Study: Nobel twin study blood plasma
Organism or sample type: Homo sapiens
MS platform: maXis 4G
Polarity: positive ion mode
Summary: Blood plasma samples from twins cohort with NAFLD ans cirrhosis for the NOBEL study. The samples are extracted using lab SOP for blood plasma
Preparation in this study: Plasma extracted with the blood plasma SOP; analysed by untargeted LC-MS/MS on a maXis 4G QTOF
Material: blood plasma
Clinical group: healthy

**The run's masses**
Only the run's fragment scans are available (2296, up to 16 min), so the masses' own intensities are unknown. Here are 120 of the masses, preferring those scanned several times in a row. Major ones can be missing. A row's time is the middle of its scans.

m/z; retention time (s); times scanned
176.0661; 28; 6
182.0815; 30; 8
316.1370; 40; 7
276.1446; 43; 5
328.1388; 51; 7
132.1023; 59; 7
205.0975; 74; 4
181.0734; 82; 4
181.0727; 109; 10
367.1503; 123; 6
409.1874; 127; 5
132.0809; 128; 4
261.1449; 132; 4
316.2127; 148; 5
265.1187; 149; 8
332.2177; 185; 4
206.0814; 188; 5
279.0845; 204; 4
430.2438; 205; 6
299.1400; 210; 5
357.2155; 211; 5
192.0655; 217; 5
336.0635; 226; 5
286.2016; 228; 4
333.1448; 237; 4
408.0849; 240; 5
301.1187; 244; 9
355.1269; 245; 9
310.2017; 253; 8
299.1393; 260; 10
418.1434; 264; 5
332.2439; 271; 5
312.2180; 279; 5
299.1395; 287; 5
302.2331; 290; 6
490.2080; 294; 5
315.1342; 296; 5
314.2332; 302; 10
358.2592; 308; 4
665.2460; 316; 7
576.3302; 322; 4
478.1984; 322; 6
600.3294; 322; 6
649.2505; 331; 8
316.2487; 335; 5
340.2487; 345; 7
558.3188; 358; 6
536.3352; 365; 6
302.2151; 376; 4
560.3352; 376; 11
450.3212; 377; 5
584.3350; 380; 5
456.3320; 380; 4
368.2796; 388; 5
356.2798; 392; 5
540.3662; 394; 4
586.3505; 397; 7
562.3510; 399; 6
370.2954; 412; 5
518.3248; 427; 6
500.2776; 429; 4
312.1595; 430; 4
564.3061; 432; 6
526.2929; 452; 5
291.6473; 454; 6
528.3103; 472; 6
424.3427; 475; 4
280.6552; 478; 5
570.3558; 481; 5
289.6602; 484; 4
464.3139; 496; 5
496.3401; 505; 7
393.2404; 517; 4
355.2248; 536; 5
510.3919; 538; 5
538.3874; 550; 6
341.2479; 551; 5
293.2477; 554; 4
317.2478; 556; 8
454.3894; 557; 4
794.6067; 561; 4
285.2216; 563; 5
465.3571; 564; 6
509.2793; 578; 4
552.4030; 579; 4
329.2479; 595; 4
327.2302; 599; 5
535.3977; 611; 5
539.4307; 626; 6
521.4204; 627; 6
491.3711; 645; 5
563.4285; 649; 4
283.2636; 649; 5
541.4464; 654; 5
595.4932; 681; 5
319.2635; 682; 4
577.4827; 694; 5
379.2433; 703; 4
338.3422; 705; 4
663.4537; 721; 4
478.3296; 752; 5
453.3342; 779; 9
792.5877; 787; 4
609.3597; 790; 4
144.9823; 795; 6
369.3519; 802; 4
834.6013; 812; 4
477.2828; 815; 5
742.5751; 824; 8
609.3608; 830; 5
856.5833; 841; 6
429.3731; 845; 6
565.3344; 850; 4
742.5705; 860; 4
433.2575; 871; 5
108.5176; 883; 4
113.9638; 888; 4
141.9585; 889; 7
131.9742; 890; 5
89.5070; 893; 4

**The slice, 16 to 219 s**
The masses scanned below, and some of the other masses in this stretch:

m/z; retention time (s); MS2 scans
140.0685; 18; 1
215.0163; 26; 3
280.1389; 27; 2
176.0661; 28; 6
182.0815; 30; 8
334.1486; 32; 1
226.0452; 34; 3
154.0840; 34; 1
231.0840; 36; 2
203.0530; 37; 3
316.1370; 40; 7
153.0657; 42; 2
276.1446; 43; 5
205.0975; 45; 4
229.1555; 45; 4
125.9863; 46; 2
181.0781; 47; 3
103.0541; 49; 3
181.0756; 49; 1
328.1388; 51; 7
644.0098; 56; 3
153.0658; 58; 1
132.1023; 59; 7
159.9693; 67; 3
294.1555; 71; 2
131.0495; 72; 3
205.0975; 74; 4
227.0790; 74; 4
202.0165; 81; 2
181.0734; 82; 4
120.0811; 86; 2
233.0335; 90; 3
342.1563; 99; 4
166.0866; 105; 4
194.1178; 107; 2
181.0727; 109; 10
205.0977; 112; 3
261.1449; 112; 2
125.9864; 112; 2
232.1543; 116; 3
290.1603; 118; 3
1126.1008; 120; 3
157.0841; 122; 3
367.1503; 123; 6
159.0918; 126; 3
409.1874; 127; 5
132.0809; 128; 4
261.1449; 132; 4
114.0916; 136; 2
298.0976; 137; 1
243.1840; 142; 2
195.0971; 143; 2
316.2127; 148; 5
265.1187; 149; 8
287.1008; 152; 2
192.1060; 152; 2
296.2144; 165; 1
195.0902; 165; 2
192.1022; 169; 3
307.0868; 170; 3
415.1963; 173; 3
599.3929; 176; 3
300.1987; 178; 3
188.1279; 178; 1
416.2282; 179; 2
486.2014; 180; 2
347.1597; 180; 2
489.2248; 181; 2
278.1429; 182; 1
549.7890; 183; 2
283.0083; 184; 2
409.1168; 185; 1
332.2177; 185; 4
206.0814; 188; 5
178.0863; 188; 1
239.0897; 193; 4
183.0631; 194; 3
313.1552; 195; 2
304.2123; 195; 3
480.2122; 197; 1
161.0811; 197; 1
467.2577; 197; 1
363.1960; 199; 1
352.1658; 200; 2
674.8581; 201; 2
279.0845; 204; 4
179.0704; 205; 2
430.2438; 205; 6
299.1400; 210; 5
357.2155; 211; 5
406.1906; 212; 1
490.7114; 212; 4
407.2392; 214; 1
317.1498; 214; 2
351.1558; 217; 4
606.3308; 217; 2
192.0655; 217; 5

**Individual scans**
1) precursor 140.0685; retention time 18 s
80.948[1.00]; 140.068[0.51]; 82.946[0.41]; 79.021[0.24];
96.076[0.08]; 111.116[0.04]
Tentative composition C5H11NNaO2+. Another ion of the same compound would help confirm this. Much of the strong signal is not assigned to this ion.

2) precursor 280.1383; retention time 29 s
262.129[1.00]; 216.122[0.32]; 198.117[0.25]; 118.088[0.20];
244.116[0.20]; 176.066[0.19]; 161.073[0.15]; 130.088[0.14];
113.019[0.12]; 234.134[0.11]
Tentative composition C11H22NO7+. This scan alone may not settle the call.

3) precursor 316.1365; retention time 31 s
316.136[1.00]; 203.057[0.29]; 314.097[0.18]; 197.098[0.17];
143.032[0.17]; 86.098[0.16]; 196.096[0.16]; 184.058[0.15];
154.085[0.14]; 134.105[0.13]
Ion formula C12H23NNaO7+; adduct and structure open. Another ion of the same compound would help confirm this.

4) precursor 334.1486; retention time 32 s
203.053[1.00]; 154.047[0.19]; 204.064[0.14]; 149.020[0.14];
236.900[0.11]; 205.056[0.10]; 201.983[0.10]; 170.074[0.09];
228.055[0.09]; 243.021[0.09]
Tentative composition C18H24NO3S+. This scan alone may not settle the call. Estimated probability 0.81.
Annotated peaks: 203.053 C12H11OS+ loss of C6H13NO2

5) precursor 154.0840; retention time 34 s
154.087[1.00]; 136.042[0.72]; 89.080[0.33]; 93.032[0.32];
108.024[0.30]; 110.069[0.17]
Tentative composition C6H13NNaO2+. This scan alone may not settle the call.

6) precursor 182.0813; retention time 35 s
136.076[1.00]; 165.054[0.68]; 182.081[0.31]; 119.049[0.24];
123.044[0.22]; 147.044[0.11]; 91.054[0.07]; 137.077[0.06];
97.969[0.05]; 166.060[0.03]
C9H11NO3, seen as [M+H]+. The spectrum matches Tyrosine, c1cc(CC(N)C(=O)O)ccc1O (MSI level 2). (Organic acids and derivatives / Carboxylic acids and derivatives).
Annotated peaks: 91.054 C7H7+ loss of C2H5NO3; 119.049 C8H7O+ loss of CH5NO2; 123.044 C7H7O2+ loss of C2H5NO; 136.076 C8H10NO+ loss of CH2O2; 147.044 C9H7O2+ loss of H2O + NH3; 165.054 C9H9O3+ loss of NH3; 182.081 precursor

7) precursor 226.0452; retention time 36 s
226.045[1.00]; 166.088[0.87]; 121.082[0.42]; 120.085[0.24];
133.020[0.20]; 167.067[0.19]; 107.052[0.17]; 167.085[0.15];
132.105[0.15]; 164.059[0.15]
Appears at about the same time as scan 6, and the two masses fit one molecule, C9H11NO3, as [M+H]+ there and [M+2Na-H]+ here. From this scan alone: Unassigned.

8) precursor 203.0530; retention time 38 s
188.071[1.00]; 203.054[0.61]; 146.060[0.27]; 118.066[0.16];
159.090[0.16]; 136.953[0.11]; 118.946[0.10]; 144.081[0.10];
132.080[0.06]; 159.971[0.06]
Reads as calcium adduct ion (CaC6H15N2OS+). Estimated probability 0.57.

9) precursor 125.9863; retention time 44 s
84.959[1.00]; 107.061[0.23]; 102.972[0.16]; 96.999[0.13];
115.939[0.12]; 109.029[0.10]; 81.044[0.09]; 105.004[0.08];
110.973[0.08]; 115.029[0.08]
Likely inorganic or metal-containing ion. This scan alone may not settle the call. Estimated probability 0.78.

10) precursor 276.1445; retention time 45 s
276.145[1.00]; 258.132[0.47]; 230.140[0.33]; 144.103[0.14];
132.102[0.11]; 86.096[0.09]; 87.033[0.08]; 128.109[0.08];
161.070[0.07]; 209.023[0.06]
Tentative composition C12H22NO6+.

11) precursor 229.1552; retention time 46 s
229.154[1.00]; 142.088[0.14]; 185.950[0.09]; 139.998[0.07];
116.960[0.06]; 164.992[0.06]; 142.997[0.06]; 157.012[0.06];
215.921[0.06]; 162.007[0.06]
Tentative composition C11H21N2O3+. This scan alone may not settle the call.

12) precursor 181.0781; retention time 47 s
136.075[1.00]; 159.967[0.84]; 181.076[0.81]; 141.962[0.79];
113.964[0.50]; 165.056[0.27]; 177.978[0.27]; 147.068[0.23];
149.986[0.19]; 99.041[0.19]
Unassigned.

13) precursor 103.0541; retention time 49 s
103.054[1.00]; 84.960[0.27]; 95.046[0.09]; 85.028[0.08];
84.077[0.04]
Tentative composition C8H7+. This scan alone may not settle the call.

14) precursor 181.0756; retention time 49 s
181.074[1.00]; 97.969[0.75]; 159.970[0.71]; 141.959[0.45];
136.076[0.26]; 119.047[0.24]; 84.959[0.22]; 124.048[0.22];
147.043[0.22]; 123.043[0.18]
No confident match or formula.

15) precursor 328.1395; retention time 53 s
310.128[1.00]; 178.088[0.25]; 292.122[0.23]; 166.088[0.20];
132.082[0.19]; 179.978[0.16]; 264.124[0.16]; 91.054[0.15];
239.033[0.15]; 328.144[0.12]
C15H22NO7+; most likely C15H21NO7 as [M+H]+. No structure assigned. Estimated probability 0.77.
Annotated peaks: 91.054 C7H7+; 132.082 C9H10N+ loss of C6H12O7; 264.124 C14H18NO4+ loss of CH2O2 + H2O; 310.128 C15H20NO6+ loss of H2O

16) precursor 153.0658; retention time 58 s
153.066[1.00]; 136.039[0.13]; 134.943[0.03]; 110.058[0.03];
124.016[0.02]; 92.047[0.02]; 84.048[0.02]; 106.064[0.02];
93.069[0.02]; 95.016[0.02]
C7H9N2O2+; most likely C7H8N2O2 as [M+H]+. No structure assigned.

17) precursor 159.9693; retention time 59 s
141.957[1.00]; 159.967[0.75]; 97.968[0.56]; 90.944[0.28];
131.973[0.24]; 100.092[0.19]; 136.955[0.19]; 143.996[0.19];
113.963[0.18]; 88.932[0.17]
Likely inorganic or metal-containing ion. Estimated probability 0.65.

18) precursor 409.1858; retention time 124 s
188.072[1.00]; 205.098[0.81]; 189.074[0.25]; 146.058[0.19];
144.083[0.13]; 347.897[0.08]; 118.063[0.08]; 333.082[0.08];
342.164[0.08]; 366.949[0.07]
Ion formula C22H25N4O4+; adduct and structure open. This scan alone may not settle the call.

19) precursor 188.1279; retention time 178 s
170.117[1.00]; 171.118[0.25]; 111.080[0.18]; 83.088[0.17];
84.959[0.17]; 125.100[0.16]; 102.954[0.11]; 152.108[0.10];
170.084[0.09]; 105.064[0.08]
C9H18NO3+; most likely C9H17NO3 as [M+H]+. No structure assigned. Estimated probability 0.76.
Annotated peaks: 111.080 C7H11O+ loss of C2H7NO2; 170.117 C9H16NO2+ loss of H2O

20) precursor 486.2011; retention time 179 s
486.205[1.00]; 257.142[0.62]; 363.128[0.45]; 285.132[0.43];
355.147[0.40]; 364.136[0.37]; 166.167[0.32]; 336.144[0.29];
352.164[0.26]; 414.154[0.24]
Unassigned.

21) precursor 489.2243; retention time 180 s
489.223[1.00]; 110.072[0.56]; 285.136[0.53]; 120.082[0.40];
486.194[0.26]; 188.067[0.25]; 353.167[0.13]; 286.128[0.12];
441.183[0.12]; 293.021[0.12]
Tentative composition C26H29N6O4+.

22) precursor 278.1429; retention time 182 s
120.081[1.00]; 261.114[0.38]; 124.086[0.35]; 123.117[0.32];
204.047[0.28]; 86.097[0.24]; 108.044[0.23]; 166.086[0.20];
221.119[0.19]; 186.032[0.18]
Fragments with one fitting formula: 123.117 C9H15+, 120.081 C8H10N+.

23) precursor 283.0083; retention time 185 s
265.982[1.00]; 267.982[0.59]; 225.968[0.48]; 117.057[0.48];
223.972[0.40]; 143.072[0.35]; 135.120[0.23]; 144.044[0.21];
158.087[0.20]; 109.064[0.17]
Ion formula C11H12BrN2O2+; adduct and structure open.

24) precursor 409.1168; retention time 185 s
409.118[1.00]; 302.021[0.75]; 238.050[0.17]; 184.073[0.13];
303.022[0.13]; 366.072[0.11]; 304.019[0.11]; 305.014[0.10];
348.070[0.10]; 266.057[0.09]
Tentative composition C19H22ClN2O6+.

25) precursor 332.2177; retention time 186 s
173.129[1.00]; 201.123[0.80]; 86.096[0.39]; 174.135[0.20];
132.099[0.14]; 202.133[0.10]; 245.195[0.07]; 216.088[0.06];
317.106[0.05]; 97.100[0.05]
C15H30N3O5+; most likely C15H29N3O5 as [M+H]+. No structure assigned. Estimated probability 0.74.
Possible structures for C15H29N3O5 [M+H]+ (probability): Ser-Leu-Leu, CC(C)CC(NC(=O)C(CC(C)C)NC(=O)C(N)CO)C(=O)O 0.15; Ser-Ile-Ile, CCC(C)C(NC(=O)C(NC(=O)C(N)CO)C(C)CC)C(=O)O 0.12; Ser-Leu-Ile, CCC(C)C(NC(=O)C(CC(C)C)NC(=O)C(N)CO)C(=O)O 0.08; Ser-Ile-Leu, CCC(C)C(NC(=O)C(N)CO)C(=O)NC(CC(C)C)C(=O)O 0.07; Thr-Val-Leu, CC(C)CC(NC(=O)C(NC(=O)C(N)C(C)O)C(C)C)C(=O)O 0.06; something else 0.52
Annotated peaks: 86.096 C5H12N+; 173.129 C8H17N2O2+ loss of C7H13NO3; 201.123 C9H17N2O3+ loss of C6H13NO2; 202.133 C12H16N3+; 216.088 C9H14NO5+ loss of C6H16N2

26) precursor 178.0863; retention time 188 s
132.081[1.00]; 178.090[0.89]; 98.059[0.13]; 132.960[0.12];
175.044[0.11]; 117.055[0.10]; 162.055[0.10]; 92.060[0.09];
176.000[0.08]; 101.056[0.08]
Candidate ion formulas, none certain: C10H12NO2+, score 0.89. Top candidate: [M+H]+ of C10H11NO2. If C10H12NO2+: assigned product ions: 162.055 C9H8NO2+, 132.081 C9H10N+. Neutral losses: CH2O2 to 132.081.

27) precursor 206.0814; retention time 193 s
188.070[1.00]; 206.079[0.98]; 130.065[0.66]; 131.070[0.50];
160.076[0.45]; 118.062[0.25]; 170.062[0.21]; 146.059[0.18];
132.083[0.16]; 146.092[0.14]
Neutral losses: H2O to 188.070, CH2O2 to 160.076, C2H4O2 to 146.059. Fragments with one fitting formula: 146.092 C5H12N3O2+, 130.065 C9H8N+.

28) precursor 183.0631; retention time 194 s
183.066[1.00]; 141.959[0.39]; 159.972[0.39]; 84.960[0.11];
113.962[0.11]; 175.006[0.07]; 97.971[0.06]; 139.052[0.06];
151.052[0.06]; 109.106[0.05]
Likely inorganic or metal-containing ion. This scan alone may not settle the call. Estimated probability 0.78.

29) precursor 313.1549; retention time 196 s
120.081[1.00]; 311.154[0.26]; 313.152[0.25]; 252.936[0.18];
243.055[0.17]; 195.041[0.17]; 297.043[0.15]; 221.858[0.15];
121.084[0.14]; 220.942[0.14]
[M+H]+ of C18H20N2O3; a weak lead is Phe-Phe, NC(Cc1ccccc1)C(=O)NC(Cc1ccccc1)C(=O)O or something close to it. Much of the strong signal is not assigned to this ion.

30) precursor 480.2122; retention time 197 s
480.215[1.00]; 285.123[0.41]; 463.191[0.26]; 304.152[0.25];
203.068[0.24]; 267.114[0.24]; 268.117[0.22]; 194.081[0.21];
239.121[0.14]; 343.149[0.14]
Not annotated.

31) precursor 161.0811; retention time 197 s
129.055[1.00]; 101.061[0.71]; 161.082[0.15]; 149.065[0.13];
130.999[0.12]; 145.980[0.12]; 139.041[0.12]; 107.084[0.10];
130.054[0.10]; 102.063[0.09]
C7H13O4+; most likely C7H12O4 as [M+H]+. No structure assigned. This scan alone may not settle the call. Estimated probability 0.81.
Possible structures for C7H12O4 [M+H]+ (probability): Dimethyl glutarate, COC(=O)CCCC(=O)OC 0.10; something else 0.90
Annotated peaks: 101.061 C5H9O2+ loss of C2H4O2; 129.055 C6H9O3+ loss of CH4O; 161.082 precursor

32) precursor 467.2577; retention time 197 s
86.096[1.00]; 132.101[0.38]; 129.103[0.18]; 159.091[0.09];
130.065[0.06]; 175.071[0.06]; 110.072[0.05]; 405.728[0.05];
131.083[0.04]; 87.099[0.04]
Tentative composition C25H32FN6O2+. This scan alone may not settle the call. Estimated probability 0.76.
Annotated peaks: 86.096 C5H12N+; 129.103 C6H13N2O+; 130.065 C9H8N+; 132.101 C6H14NO2+; 159.091 C10H11N2+

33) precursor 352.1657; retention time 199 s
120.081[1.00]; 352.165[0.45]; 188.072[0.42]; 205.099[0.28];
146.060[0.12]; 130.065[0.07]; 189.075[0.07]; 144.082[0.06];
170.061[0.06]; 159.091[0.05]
[M+H]+ of C20H21N3O3; a weak lead is H-phe-trp-oh, NC(Cc1ccccc1)C(=O)NC(Cc1c[nH]c2ccccc12)C(=O)O or something close to it. This scan alone may not settle the call. Estimated probability 0.69.
Possible structures for C20H21N3O3 [M+H]+ (probability): H-phe-trp-oh, NC(Cc1ccccc1)C(=O)NC(Cc1c[nH]c2ccccc12)C(=O)O 0.39; something else 0.61
Annotated peaks: 120.081 C8H10N+; 130.065 C9H8N+; 146.060 C9H8NO+; 159.091 C10H11N2+ loss of C10H11NO3; 170.061 C11H8NO+ loss of C9H14N2O2; 352.165 precursor

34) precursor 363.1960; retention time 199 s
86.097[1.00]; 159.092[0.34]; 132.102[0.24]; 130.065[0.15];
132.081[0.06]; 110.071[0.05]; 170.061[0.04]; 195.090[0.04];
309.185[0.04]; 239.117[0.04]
Fragments with one fitting formula: 159.092 C10H11N2+, 132.102 C6H14NO2+, 132.081 C9H10N+, 130.065 C9H8N+, 110.071 C5H8N3+, 86.097 C5H12N+.

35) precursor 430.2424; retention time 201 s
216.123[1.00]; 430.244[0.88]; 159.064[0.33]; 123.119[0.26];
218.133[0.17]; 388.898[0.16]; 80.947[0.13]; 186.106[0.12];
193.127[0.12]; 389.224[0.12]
Tentative composition C21H36NO8+. This scan alone may not settle the call.

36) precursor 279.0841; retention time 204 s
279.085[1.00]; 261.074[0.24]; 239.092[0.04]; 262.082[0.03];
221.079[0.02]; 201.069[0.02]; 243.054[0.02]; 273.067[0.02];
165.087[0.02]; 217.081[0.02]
Tentative composition C12H16NaO6+. Estimated probability 0.82.
Annotated peaks: 221.079 C10H14NaO4+ loss of C2H2O2; 239.092 C12H15O5+ loss of HNaO; 261.074 C12H14NaO5+ loss of H2O; 262.082 C12H15NaO5+•; 279.085 precursor

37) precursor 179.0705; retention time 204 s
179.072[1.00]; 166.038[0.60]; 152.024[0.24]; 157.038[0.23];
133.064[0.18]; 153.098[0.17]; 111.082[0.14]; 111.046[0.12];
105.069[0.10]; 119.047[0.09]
Ion formula C10H11O3+; adduct and structure open. Possibly formed in the source.

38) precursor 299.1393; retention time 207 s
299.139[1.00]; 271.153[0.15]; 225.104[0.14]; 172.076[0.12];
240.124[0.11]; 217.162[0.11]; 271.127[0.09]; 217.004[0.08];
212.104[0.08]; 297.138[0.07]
Tentative composition C17H19N2O3+.

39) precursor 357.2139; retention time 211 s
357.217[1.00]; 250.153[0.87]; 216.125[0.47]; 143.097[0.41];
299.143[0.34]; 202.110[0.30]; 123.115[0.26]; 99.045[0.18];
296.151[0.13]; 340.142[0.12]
No confident match or formula.

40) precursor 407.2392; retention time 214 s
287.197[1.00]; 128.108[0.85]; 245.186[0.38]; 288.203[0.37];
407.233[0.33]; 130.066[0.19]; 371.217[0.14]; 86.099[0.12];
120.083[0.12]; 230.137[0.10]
Neutral losses: 2 H2O to 371.217, C6H10O5 to 245.186.

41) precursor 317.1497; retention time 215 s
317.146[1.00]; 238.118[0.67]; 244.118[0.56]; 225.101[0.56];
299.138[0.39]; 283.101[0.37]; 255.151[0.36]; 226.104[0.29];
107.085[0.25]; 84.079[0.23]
Neutral losses: H2O to 299.138. Fragments with one fitting formula: 107.085 C8H11+.

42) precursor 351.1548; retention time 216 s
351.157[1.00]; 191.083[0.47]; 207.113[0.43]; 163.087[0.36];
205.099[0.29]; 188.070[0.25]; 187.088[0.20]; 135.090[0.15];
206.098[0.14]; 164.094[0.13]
Tentative composition C17H23N2O6+. This scan alone may not settle the call.

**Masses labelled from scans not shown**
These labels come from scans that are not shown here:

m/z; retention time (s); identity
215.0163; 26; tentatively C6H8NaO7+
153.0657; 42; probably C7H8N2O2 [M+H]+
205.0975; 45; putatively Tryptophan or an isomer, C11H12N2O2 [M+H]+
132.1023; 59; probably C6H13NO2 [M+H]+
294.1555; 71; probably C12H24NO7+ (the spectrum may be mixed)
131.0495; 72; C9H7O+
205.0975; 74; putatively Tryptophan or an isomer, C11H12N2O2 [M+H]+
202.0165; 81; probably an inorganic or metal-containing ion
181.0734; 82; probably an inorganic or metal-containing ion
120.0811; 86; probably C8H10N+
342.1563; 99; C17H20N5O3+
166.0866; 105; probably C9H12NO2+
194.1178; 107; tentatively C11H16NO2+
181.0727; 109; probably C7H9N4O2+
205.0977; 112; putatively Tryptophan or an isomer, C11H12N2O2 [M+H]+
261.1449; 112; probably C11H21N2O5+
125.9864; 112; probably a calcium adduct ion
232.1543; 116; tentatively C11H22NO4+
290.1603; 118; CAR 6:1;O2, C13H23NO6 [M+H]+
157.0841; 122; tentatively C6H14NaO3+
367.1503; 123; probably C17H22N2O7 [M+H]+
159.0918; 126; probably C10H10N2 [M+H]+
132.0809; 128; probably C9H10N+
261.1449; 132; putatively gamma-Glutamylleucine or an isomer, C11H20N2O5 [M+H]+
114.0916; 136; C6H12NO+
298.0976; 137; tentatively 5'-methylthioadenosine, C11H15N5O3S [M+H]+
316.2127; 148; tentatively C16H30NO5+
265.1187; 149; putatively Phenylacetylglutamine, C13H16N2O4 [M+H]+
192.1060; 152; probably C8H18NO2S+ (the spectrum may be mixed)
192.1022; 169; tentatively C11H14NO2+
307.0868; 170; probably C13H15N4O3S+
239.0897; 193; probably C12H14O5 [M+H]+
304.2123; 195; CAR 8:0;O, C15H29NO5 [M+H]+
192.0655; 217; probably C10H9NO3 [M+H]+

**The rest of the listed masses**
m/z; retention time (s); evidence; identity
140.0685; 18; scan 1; tentatively C5H11NNaO2+ (the spectrum may be mixed)
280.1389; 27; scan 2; tentatively C11H22NO7+
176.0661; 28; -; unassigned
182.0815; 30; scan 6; putatively Tyrosine, C9H11NO3 [M+H]+
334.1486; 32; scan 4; tentatively C18H24NO3S+
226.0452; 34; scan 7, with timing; probably [M+2Na-H]+ of the molecule that gives 182.0815 (putatively Tyrosine)
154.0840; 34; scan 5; tentatively C6H13NNaO2+
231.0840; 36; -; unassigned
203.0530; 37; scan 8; probably a calcium adduct ion
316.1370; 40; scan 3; probably C12H23NNaO7+
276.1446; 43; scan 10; tentatively C12H22NO6+
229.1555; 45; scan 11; tentatively C11H21N2O3+
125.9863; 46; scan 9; probably an inorganic or metal-containing ion
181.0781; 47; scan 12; unassigned
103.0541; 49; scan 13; tentatively C8H7+
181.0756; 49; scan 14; unassigned
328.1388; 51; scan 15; probably C15H21NO7 [M+H]+
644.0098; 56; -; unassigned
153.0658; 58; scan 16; probably C7H8N2O2 [M+H]+
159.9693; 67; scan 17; probably an inorganic or metal-containing ion
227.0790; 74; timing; probably [M+Na]+ of the molecule that gives 205.0975 (putatively Tryptophan or an isomer)
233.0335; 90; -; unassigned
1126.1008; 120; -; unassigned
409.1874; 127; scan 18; probably C22H25N4O4+
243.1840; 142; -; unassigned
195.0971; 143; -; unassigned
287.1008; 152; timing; probably [M+Na]+ of the molecule that gives 265.1187 (putatively Phenylacetylglutamine)
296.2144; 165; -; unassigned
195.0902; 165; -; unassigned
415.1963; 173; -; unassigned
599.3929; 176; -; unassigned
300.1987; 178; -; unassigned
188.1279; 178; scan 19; probably C9H17NO3 [M+H]+
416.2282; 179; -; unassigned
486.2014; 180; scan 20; unassigned
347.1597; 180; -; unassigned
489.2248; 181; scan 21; tentatively C26H29N6O4+
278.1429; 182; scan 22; unassigned
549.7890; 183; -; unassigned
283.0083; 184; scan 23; probably C11H12BrN2O2+
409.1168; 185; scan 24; tentatively C19H22ClN2O6+
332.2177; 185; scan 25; probably C15H29N3O5 [M+H]+
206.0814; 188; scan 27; unassigned
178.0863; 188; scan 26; unassigned
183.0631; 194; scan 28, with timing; probably [M+Na]+ of the molecule that gives 161.0811 (C7H12O4)
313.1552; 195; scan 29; tentatively Phe-Phe or an isomer, C18H20N2O3 [M+H]+ (the spectrum may be mixed)
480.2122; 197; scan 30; unassigned
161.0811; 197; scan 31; probably C7H12O4 [M+H]+
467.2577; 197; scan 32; tentatively C25H32FN6O2+
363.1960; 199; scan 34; unassigned
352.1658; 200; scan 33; tentatively H-phe-trp-oh or an isomer, C20H21N3O3 [M+H]+
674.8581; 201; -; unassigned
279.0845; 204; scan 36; tentatively C12H16NaO6+
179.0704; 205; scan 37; probably C10H11O3+
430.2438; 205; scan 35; tentatively C21H36NO8+
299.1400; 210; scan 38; tentatively C17H19N2O3+
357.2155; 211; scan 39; unassigned
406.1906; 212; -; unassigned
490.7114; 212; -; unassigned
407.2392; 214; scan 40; unassigned
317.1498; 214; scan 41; unassigned
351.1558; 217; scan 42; tentatively C17H23N2O6+
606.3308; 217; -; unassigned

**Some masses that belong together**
- At 30 s, 2 masses probably come from one molecule, putatively Tyrosine (C9H11NO3): 182.0815 [M+H]+ and 226.0452 [M+2Na-H]+.
- At 74 s, 2 masses probably come from one molecule, putatively Tryptophan or an isomer (C11H12N2O2): 205.0975 [M+H]+ and 227.0790 [M+Na]+.
- At 149 s, 2 masses probably come from one molecule, putatively Phenylacetylglutamine (C13H16N2O4): 265.1187 [M+H]+ and 287.1008 [M+Na]+.
- At 197 s, 2 masses probably come from one molecule, C7H12O4: 161.0811 [M+H]+ and 183.0631 [M+Na]+.